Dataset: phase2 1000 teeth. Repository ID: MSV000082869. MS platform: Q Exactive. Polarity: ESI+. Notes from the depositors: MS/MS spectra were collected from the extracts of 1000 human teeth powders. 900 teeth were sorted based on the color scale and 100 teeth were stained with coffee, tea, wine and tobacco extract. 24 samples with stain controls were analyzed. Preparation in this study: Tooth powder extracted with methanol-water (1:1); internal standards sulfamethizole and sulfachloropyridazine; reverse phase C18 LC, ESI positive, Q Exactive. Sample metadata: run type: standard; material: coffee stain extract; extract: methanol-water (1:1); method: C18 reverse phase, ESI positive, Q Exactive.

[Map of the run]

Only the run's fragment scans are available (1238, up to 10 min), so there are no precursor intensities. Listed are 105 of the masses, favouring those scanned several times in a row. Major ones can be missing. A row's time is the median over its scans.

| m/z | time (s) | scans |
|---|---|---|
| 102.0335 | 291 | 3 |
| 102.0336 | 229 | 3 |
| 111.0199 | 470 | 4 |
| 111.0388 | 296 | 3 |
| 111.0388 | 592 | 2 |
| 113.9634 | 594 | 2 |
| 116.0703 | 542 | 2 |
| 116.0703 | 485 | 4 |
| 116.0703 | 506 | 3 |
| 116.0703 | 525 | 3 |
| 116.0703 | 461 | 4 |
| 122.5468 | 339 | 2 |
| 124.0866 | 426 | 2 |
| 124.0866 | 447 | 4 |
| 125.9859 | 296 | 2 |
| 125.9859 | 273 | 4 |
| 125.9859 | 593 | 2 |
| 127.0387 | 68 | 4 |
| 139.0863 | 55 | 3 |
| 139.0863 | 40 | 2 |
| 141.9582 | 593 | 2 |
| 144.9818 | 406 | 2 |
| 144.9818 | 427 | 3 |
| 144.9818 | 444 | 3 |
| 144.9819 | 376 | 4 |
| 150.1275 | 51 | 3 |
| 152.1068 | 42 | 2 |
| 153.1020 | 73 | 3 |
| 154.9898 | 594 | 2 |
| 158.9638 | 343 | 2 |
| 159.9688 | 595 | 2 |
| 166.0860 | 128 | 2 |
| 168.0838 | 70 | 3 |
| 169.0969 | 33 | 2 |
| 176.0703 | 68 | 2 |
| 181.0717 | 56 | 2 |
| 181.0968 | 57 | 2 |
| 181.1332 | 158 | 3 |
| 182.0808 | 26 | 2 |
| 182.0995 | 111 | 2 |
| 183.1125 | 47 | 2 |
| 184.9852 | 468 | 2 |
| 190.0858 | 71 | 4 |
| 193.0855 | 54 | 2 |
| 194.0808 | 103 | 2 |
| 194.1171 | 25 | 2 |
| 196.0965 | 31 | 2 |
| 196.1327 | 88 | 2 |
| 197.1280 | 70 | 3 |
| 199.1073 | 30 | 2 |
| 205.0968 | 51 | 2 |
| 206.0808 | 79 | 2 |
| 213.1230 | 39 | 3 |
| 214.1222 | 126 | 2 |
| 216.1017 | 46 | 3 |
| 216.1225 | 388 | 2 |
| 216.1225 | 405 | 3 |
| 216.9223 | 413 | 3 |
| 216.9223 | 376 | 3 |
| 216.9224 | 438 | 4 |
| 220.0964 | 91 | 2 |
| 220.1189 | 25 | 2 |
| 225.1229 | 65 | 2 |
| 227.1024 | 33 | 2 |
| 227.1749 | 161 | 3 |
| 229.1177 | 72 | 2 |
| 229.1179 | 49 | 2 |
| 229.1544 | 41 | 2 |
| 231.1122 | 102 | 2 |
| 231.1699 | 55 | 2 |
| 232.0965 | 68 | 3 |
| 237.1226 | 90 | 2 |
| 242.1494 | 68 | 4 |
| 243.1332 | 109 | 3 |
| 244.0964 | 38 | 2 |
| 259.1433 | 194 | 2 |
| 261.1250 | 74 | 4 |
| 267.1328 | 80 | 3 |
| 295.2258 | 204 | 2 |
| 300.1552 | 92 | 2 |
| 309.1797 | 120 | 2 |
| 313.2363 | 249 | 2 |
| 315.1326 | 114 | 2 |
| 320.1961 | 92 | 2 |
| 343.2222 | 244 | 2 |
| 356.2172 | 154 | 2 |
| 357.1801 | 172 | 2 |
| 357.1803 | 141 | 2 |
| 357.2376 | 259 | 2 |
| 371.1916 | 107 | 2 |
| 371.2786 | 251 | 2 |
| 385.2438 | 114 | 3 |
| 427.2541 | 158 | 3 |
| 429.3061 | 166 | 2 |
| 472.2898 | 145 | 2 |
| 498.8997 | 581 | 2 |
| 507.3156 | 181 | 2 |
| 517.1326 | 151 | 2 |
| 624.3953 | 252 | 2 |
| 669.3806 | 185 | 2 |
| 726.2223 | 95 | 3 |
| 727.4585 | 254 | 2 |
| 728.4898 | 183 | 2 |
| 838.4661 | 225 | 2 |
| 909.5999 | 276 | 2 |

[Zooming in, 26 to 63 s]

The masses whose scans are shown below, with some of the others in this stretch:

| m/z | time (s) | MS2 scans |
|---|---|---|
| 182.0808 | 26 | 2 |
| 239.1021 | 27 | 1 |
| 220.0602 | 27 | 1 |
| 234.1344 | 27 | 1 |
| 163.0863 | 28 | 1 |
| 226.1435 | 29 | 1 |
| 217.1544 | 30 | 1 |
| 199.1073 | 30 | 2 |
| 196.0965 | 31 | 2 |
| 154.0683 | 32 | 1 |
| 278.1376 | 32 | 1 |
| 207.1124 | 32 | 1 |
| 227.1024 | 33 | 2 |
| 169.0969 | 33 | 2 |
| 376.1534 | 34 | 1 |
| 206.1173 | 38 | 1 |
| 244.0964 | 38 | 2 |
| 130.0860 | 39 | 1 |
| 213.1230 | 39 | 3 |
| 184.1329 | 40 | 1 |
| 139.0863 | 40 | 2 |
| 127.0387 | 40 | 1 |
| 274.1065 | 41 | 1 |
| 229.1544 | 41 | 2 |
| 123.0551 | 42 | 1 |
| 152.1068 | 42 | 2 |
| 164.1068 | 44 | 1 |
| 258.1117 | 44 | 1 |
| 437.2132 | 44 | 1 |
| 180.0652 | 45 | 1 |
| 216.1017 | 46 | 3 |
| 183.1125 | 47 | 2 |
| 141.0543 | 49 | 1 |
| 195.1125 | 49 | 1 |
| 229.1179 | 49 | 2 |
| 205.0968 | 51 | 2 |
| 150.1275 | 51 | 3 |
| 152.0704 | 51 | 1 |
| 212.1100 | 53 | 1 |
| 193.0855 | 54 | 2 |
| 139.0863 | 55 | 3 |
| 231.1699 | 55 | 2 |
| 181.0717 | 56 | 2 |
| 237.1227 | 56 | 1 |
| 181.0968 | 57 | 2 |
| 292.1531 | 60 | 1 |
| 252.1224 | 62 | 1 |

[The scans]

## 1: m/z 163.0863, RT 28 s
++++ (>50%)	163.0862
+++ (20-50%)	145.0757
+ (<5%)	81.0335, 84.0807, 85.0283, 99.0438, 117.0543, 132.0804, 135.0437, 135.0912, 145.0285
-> The ion is C9H11N2O+. Possibly formed in the source.
Peaks: 163.0862: C9H11N2O+ precursor | 145.0757: C9H9N2+ (loss of H2O) | 135.0912: C8H11N2+ (loss of CO) | 81.0335: C5H5O+ (loss of C4H6N2)

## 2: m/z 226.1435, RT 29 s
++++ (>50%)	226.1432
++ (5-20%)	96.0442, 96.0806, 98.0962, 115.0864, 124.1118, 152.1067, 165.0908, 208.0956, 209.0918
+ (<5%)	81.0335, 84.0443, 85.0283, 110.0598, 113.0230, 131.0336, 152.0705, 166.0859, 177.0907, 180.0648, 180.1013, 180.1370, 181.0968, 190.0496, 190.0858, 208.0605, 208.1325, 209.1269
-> Likely formula C12H19NO3 ([M+H]+, ion C12H20NO3+).
Peaks: 226.1432: C12H20NO3+ precursor | 208.1325: C12H18NO2+ (loss of H2O) | 180.1370: C11H18NO+ (loss of CH2O2) | 180.1013: C10H14NO2+ (loss of C2H6O) | 177.0907: C11H13O2+ | 166.0859: C9H12NO2+ (loss of C3H8O) | 165.0908: C10H13O2+ (loss of C2H7NO) | 152.1067: C9H14NO+ (loss of C3H6O2) | 152.0705: C8H10NO2+ (loss of C4H10O) | 124.1118: C8H14N+ (loss of C4H6O3) | 113.0230: C5H5O3+ (loss of C7H15N) | 110.0598: C6H8NO+ (loss of C6H12O2) | 98.0962: C6H12N+ (loss of C6H8O3) | 96.0806: C6H10N+ (loss of C6H10O3) | 96.0442: C5H6NO+ (loss of C7H14O2) | 85.0283: C4H5O2+ (loss of C8H15NO) | 84.0443: C4H6NO+ (loss of C8H14O2) | 81.0335: C5H5O+ (loss of C7H15NO2)

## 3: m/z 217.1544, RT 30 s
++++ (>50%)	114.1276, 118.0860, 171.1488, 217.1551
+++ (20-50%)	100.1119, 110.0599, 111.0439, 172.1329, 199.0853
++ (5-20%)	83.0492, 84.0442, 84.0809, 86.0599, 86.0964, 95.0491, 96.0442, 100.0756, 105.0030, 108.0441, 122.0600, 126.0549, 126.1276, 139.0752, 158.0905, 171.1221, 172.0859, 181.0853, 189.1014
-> Likely formula C10H20N2O3 ([M+H]+, ion C10H21N2O3+). Likely class: Carboxylic acids and derivatives.
Peaks: 217.1551: C10H21N2O3+ precursor | 172.1329: C9H18NO2+ (loss of CH3NO) | 171.1488: C9H19N2O+ (loss of CH2O2) | 139.0752: C8H11O2+ | 126.1276: C8H16N+ (loss of C2H5NO3) | 122.0600: C7H8NO+ | 118.0860: C5H12NO2+ (loss of C5H9NO) | 114.1276: C7H16N+ (loss of C3H5NO3) | 111.0439: C6H7O2+ | 110.0599: C6H8NO+ | 108.0441: C6H6NO+ | 100.1119: C6H14N+ (loss of C4H7NO3) | 100.0756: C5H10NO+ (loss of C5H11NO2) | 96.0442: C5H6NO+ | 95.0491: C6H7O+ | 86.0964: C5H12N+ (loss of C5H9NO3) | 86.0599: C4H8NO+ (loss of C6H13NO2) | 84.0809: C5H10N+ (loss of C5H11NO3) | 84.0442: C4H6NO+ (loss of C6H15NO2) | 83.0492: C5H7O+ (loss of C5H14N2O2)

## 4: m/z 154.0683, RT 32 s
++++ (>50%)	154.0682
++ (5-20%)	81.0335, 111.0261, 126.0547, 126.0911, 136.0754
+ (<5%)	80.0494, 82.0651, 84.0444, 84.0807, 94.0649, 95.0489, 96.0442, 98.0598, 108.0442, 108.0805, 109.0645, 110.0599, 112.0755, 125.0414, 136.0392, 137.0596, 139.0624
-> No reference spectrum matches. Formula: undetermined. Small ions: 108.0805 C7H10N+.

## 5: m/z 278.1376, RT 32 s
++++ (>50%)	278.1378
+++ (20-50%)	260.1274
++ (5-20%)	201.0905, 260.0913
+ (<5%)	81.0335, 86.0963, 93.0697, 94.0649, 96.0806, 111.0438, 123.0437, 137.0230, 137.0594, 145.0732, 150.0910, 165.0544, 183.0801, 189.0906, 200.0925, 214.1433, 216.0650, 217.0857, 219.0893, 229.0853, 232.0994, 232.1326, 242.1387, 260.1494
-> Likely formula C15H19NO4 ([M+H]+, ion C15H20NO4+).
Peaks: 278.1378: C15H20NO4+ precursor | 260.1274: C15H18NO3+ (loss of H2O) | 232.1326: C14H18NO2+ (loss of CH2O2) | 229.0853: C14H13O3+ | 217.0857: C13H13O3+ (loss of C2H7NO) | 216.0650: C12H10NO3+ | 201.0905: C13H13O2+ (loss of C2H7NO2) | 189.0906: C12H13O2+ (loss of C3H7NO2) | 183.0801: C13H11O+ | 165.0544: C9H9O3+ (loss of C6H11NO) | 150.0910: C9H12NO+ (loss of C6H8O3) | 137.0594: C8H9O2+ (loss of C7H11NO2) | 137.0230: C7H5O3+ (loss of C8H15NO) | 123.0437: C7H7O2+ (loss of C8H13NO2) | 111.0438: C6H7O2+ (loss of C9H13NO2) | 96.0806: C6H10N+ (loss of C9H10O4) | 94.0649: C6H8N+ (loss of C9H12O4) | 93.0697: C7H9+ (loss of C8H11NO4) | 86.0963: C5H12N+ (loss of C10H8O4) | 81.0335: C5H5O+ (loss of C10H15NO3)

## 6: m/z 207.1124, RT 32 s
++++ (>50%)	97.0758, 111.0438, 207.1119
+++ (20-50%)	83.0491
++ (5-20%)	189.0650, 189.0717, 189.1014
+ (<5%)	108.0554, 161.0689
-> The ion is C11H15N2O2+.
Peaks: 207.1119: C11H15N2O2+ precursor | 189.1014: C11H13N2O+ (loss of H2O) | 111.0438: C6H7O2+ (loss of C5H8N2) | 97.0758: C5H9N2+ (loss of C6H6O2) | 83.0491: C5H7O+ (loss of C6H8N2O)

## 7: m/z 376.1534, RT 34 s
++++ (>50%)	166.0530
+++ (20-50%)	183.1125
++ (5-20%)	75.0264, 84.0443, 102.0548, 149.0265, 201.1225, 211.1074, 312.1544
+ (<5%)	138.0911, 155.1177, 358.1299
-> Likely formula C15H25N3O6S ([M+H]+, ion C15H26N3O6S+).
Peaks: 312.1544: C14H22N3O5+ (loss of CH4OS) | 211.1074: C10H15N2O3+ (loss of C5H11NO3S) | 201.1225: C9H17N2O3+ (loss of C6H9NO3S) | 183.1125: C9H15N2O2+ (loss of C6H11NO4S) | 166.0530: C5H12NO3S+ | 149.0265: C5H9O3S+ | 102.0548: C4H8NO2+ | 84.0443: C4H6NO+ | 75.0264: C3H7S+
Chance of each structure for C15H25N3O6S [M+H]+: CC(C)C(NC(=O)C1CCC(=O)N1)C(=O)NC(CCS(C)=O)C(=O)O (in silico), p=14% | none of these, p=86%

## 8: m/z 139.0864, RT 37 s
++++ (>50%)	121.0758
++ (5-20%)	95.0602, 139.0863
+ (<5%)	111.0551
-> Tentative composition C7H11N2O+.
Peaks: 139.0863: C7H11N2O+ precursor | 121.0758: C7H9N2+ (loss of H2O) | 111.0551: C5H7N2O+ (loss of C2H4) | 95.0602: C5H7N2+ (loss of C2H4O)

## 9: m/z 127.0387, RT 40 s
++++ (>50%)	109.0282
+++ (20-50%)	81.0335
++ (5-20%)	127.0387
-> The ion is C6H7O3+.
Peaks: 127.0387: C6H7O3+ precursor | 109.0282: C6H5O2+ (loss of H2O) | 81.0335: C5H5O+ (loss of CH2O2)

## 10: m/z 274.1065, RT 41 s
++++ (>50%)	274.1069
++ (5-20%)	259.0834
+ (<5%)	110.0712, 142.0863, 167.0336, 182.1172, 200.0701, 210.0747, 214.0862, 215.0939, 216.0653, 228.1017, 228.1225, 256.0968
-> Likely formula C15H15NO4 ([M+H]+, ion C15H16NO4+).
Peaks: 274.1069: C15H16NO4+ precursor | 259.0834: C14H13NO4+• | 256.0968: C15H14NO3+ (loss of H2O) | 228.1017: C14H14NO2+ (loss of CH2O2) | 216.0653: C12H10NO3+ (loss of C3H6O) | 215.0939: C13H13NO2+• | 214.0862: C13H12NO2+ (loss of C2H4O2) | 200.0701: C12H10NO2+ (loss of C3H6O2) | 167.0336: C8H7O4+ (loss of C7H9N) | 142.0863: C7H12NO2+ (loss of C8H4O2)

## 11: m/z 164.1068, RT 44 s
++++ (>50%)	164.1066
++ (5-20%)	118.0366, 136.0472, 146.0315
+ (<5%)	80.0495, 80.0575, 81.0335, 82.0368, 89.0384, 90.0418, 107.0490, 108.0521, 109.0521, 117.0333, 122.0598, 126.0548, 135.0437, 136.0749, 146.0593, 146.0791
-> Tentative composition C10H14NO+.

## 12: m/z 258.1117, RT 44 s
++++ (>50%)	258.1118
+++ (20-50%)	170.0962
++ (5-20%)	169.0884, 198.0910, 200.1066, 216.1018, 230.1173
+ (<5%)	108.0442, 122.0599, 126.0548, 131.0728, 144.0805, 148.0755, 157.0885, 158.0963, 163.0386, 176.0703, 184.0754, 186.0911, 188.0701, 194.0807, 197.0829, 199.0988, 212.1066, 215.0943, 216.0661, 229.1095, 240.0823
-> The ion is C15H16NO3+.
Peaks: 258.1118: C15H16NO3+ precursor | 230.1173: C14H16NO2+ (loss of CO) | 229.1095: C14H15NO2+• | 216.1018: C13H14NO2+ (loss of C2H2O) | 216.0661: C12H10NO3+ (loss of C3H6) | 212.1066: C14H14NO+ (loss of CH2O2) | 200.1066: C13H14NO+ (loss of C2H2O2) | 198.0910: C13H12NO+ (loss of C2H4O2) | 194.0807: C10H12NO3+ (loss of C5H4) | 186.0911: C12H12NO+ (loss of C3H4O2) | 184.0754: C12H10NO+ (loss of C3H6O2) | 176.0703: C10H10NO2+ (loss of C5H6O) | 170.0962: C12H12N+ (loss of C3H4O3) | 169.0884: C12H11N+• | 158.0963: C11H12N+ (loss of C4H4O3) | 157.0885: C11H11N+• | 148.0755: C9H10NO+ (loss of C6H6O2) | 144.0805: C10H10N+ (loss of C5H6O3) | 126.0548: C6H8NO2+ (loss of C9H8O) | 122.0599: C7H8NO+ (loss of C8H8O2)

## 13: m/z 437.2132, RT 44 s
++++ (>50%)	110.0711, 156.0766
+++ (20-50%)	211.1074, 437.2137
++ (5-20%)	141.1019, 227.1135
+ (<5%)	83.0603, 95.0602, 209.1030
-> The ion is C19H29N6O6+. Likely class: Polypeptides.
Peaks: 437.2137: C19H29N6O6+ precursor | 227.1135: C9H15N4O3+ | 211.1074: C10H15N2O3+ | 156.0766: C6H10N3O2+ | 141.1019: C7H13N2O+ | 110.0711: C5H8N3+

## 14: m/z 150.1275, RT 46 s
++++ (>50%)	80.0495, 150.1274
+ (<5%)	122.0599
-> The ion is C10H16N+.
Peaks: 150.1274: C10H16N+ precursor | 80.0495: C5H6N+ (loss of C5H10)
Chance of each structure for C10H16N [M]+: 1-pentylpyridin-1-ium, CCCCC[n+]1ccccc1, p=16% | 1-(3-methylbutyl)pyridin-1-ium, CC(C)CC[n+]1ccccc1, p=10% | none of these, p=74%

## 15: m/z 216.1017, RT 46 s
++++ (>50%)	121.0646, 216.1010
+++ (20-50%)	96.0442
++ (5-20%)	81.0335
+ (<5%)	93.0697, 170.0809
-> Likely formula C13H13NO2 ([M+H]+, ion C13H14NO2+).
Peaks: 216.1010: C13H14NO2+ precursor | 121.0646: C8H9O+ (loss of C5H5NO) | 96.0442: C5H6NO+ (loss of C8H8O) | 93.0697: C7H9+ (loss of C6H5NO2) | 81.0335: C5H5O+ (loss of C8H9NO)
Chance of each structure for C13H14NO2 [M]+: Oc1ccc(CC[n+]2cccc(O)c2)cc1 (in silico), p=19% | none of these, p=81%

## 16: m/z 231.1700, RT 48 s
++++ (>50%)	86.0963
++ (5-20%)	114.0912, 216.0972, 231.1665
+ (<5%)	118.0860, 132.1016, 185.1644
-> [M+H]+ of C11H22N2O3; a weak lead is H-Ile-Val-OH, CCC(C)C(N)C(=O)NC(C(=O)O)C(C)C or something close to it. Likely class: Carboxylic acids and derivatives.
Peaks: 185.1644: C10H21N2O+ (loss of CH2O2) | 132.1016: C6H14NO2+ (loss of C5H9NO) | 114.0912: C6H12NO+ (loss of C5H11NO2) | 86.0963: C5H12N+ (loss of C6H11NO3)
Chance of each structure for C11H22N2O3 [M+H]+: H-Ile-Val-OH, CCC(C)C(N)C(=O)NC(C(=O)O)C(C)C, p=50% | Leucylvaline, CC(C)CC(N)C(=O)NC(C(=O)O)C(C)C, p=6% | none of these, p=44%

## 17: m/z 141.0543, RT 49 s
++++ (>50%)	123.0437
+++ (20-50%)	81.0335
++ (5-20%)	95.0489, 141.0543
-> Likely formula C7H8O3 ([M+H]+, ion C7H9O3+).
Peaks: 141.0543: C7H9O3+ precursor | 123.0437: C7H7O2+ (loss of H2O) | 95.0489: C6H7O+ (loss of CH2O2) | 81.0335: C5H5O+ (loss of C2H4O2)
Chance of each structure for C7H8O3 [M+H]+: 2-(2-oxopropyl)-2H-furan-5-one, CC(=O)CC1C=CC(=O)O1, p=7% | 4-(2-oxopropyl)-2H-furan-5-one, CC(=O)CC1=CCOC1=O, p=5% | 1-acetyl-3-oxabicyclo[3.1.0]hexan-2-one, CC(=O)C12CC1COC2=O, p=4% | 5-acetyl-5-methylfuran-2-one, CC(=O)C1(C)C=CC(=O)O1, p=3% | 4-acetyl-2,3-dihydropyran-6-one, CC(=O)C1=CC(=O)OCC1, p=3% | none of these, p=78%

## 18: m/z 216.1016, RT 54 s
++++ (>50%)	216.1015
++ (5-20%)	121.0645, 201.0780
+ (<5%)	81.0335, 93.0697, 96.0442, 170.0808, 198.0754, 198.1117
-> The ion is C13H14NO2+.
Peaks: 216.1015: C13H14NO2+ precursor | 201.0780: C12H11NO2+• | 121.0645: C8H9O+ (loss of C5H5NO) | 96.0442: C5H6NO+ (loss of C8H8O) | 93.0697: C7H9+ (loss of C6H5NO2) | 81.0335: C5H5O+ (loss of C8H9NO)

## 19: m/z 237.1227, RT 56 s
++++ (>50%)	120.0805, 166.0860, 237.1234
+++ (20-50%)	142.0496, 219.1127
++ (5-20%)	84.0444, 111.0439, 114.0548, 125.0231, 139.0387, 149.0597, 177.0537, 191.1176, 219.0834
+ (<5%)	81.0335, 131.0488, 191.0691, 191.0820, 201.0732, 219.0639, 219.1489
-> Likely formula C12H16N2O3 ([M+H]+, ion C12H17N2O3+). Likely class: Carboxylic acids and derivatives.
Peaks: 237.1234: C12H17N2O3+ precursor | 219.1127: C12H15N2O2+ (loss of H2O) | 191.1176: C11H15N2O+ (loss of CH2O2) | 191.0820: C10H11N2O2+ (loss of C2H6O) | 191.0691: C11H11O3+ (loss of CH6N2) | 177.0537: C10H9O3+ (loss of C2H8N2) | 166.0860: C9H12NO2+ (loss of C3H5NO) | 149.0597: C9H9O2+ (loss of C3H8N2O) | 142.0496: C6H8NO3+ (loss of C6H9N) | 139.0387: C7H7O3+ (loss of C5H10N2) | 125.0231: C6H5O3+ (loss of C6H12N2) | 120.0805: C8H10N+ (loss of C4H7NO3) | 114.0548: C5H8NO2+ (loss of C7H9NO) | 111.0439: C6H7O2+ (loss of C6H10N2O) | 84.0444: C4H6NO+ (loss of C8H11NO2) | 81.0335: C5H5O+ (loss of C7H12N2O2)
Chance of each structure for C12H16N2O3 [M+H]+: Ala-phe, CC(N)C(=O)NC(Cc1ccccc1)C(=O)O, p=27% | none of these, p=73%

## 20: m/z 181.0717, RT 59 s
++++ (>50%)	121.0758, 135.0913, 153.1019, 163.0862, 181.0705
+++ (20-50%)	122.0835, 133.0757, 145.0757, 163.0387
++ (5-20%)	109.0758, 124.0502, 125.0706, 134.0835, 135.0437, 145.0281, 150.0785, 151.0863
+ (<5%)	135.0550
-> Likely formula C7H8N4O2 ([M+H]+, ion C7H9N4O2+). Much of the strong signal is not assigned to this ion.

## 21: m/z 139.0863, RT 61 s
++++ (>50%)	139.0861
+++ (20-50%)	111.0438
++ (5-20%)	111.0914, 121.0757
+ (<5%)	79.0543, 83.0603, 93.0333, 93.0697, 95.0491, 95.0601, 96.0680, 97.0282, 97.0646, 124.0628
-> Likely formula C7H10N2O ([M+H]+, ion C7H11N2O+).
Peaks: 139.0861: C7H11N2O+ precursor | 121.0757: C7H9N2+ (loss of H2O) | 111.0914: C6H11N2+ (loss of CO) | 97.0646: C6H9O+ (loss of CH2N2) | 95.0601: C5H7N2+ (loss of C2H4O) | 93.0333: C6H5O+ (loss of CH6N2) | 83.0603: C4H7N2+ (loss of C3H4O) | 79.0543: C6H7+ (loss of CH4N2O)

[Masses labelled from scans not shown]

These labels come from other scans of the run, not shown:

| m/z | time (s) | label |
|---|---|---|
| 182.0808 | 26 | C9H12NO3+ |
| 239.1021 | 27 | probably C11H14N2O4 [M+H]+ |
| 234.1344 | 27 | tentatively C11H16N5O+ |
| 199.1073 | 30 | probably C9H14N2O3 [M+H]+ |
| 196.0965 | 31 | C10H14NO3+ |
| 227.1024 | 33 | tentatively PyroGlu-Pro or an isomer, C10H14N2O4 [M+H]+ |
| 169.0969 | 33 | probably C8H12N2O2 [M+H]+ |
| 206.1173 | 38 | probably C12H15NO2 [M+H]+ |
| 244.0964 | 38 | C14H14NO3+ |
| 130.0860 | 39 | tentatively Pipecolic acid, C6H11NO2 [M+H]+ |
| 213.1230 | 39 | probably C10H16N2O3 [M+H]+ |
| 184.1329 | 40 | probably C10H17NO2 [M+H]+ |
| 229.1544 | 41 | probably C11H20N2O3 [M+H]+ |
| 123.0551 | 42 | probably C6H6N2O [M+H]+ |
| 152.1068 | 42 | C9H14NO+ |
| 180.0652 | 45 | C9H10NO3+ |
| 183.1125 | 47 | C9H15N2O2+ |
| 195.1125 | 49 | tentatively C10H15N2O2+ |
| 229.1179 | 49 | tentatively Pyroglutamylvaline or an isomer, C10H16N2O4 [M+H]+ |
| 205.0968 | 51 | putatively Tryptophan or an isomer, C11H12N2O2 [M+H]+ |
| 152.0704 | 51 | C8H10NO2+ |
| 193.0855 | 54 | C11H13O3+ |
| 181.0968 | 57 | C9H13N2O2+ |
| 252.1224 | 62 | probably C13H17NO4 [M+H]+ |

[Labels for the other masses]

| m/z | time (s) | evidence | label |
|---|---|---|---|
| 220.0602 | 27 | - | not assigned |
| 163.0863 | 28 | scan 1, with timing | probably [M+H-2H2O]+ of the molecule that gives 199.1073 (C9H14N2O3) |
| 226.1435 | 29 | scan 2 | probably C12H19NO3 [M+H]+ |
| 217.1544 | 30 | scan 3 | probably C10H20N2O3 [M+H]+ |
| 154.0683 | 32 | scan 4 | not assigned |
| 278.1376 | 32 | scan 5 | probably C15H19NO4 [M+H]+ |
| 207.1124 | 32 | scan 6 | C11H15N2O2+ |
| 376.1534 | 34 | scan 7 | probably C15H25N3O6S [M+H]+ |
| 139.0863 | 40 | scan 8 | tentatively C7H11N2O+ |
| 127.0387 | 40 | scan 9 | C6H7O3+ |
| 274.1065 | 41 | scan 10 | probably C15H15NO4 [M+H]+ |
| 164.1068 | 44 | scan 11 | tentatively C10H14NO+ |
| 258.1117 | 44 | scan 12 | C15H16NO3+ |
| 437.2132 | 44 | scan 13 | C19H29N6O6+ |
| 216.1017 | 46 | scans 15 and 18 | probably C13H13NO2 [M+H]+ |
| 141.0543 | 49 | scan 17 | probably C7H8O3 [M+H]+ |
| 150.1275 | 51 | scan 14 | C10H16N+ |
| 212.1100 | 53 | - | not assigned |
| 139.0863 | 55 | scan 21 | probably C7H10N2O [M+H]+ |
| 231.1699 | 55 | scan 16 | tentatively H-Ile-Val-OH or an isomer, C11H22N2O3 [M+H]+ |
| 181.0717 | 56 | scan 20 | probably C7H8N4O2 [M+H]+ (the spectrum may be mixed) |
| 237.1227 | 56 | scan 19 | probably C12H16N2O3 [M+H]+ |
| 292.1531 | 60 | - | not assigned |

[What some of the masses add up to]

- At 30 s, 2 masses probably come from one molecule, C9H14N2O3: 199.1073 [M+H]+ and 163.0863 [M+H-2H2O]+.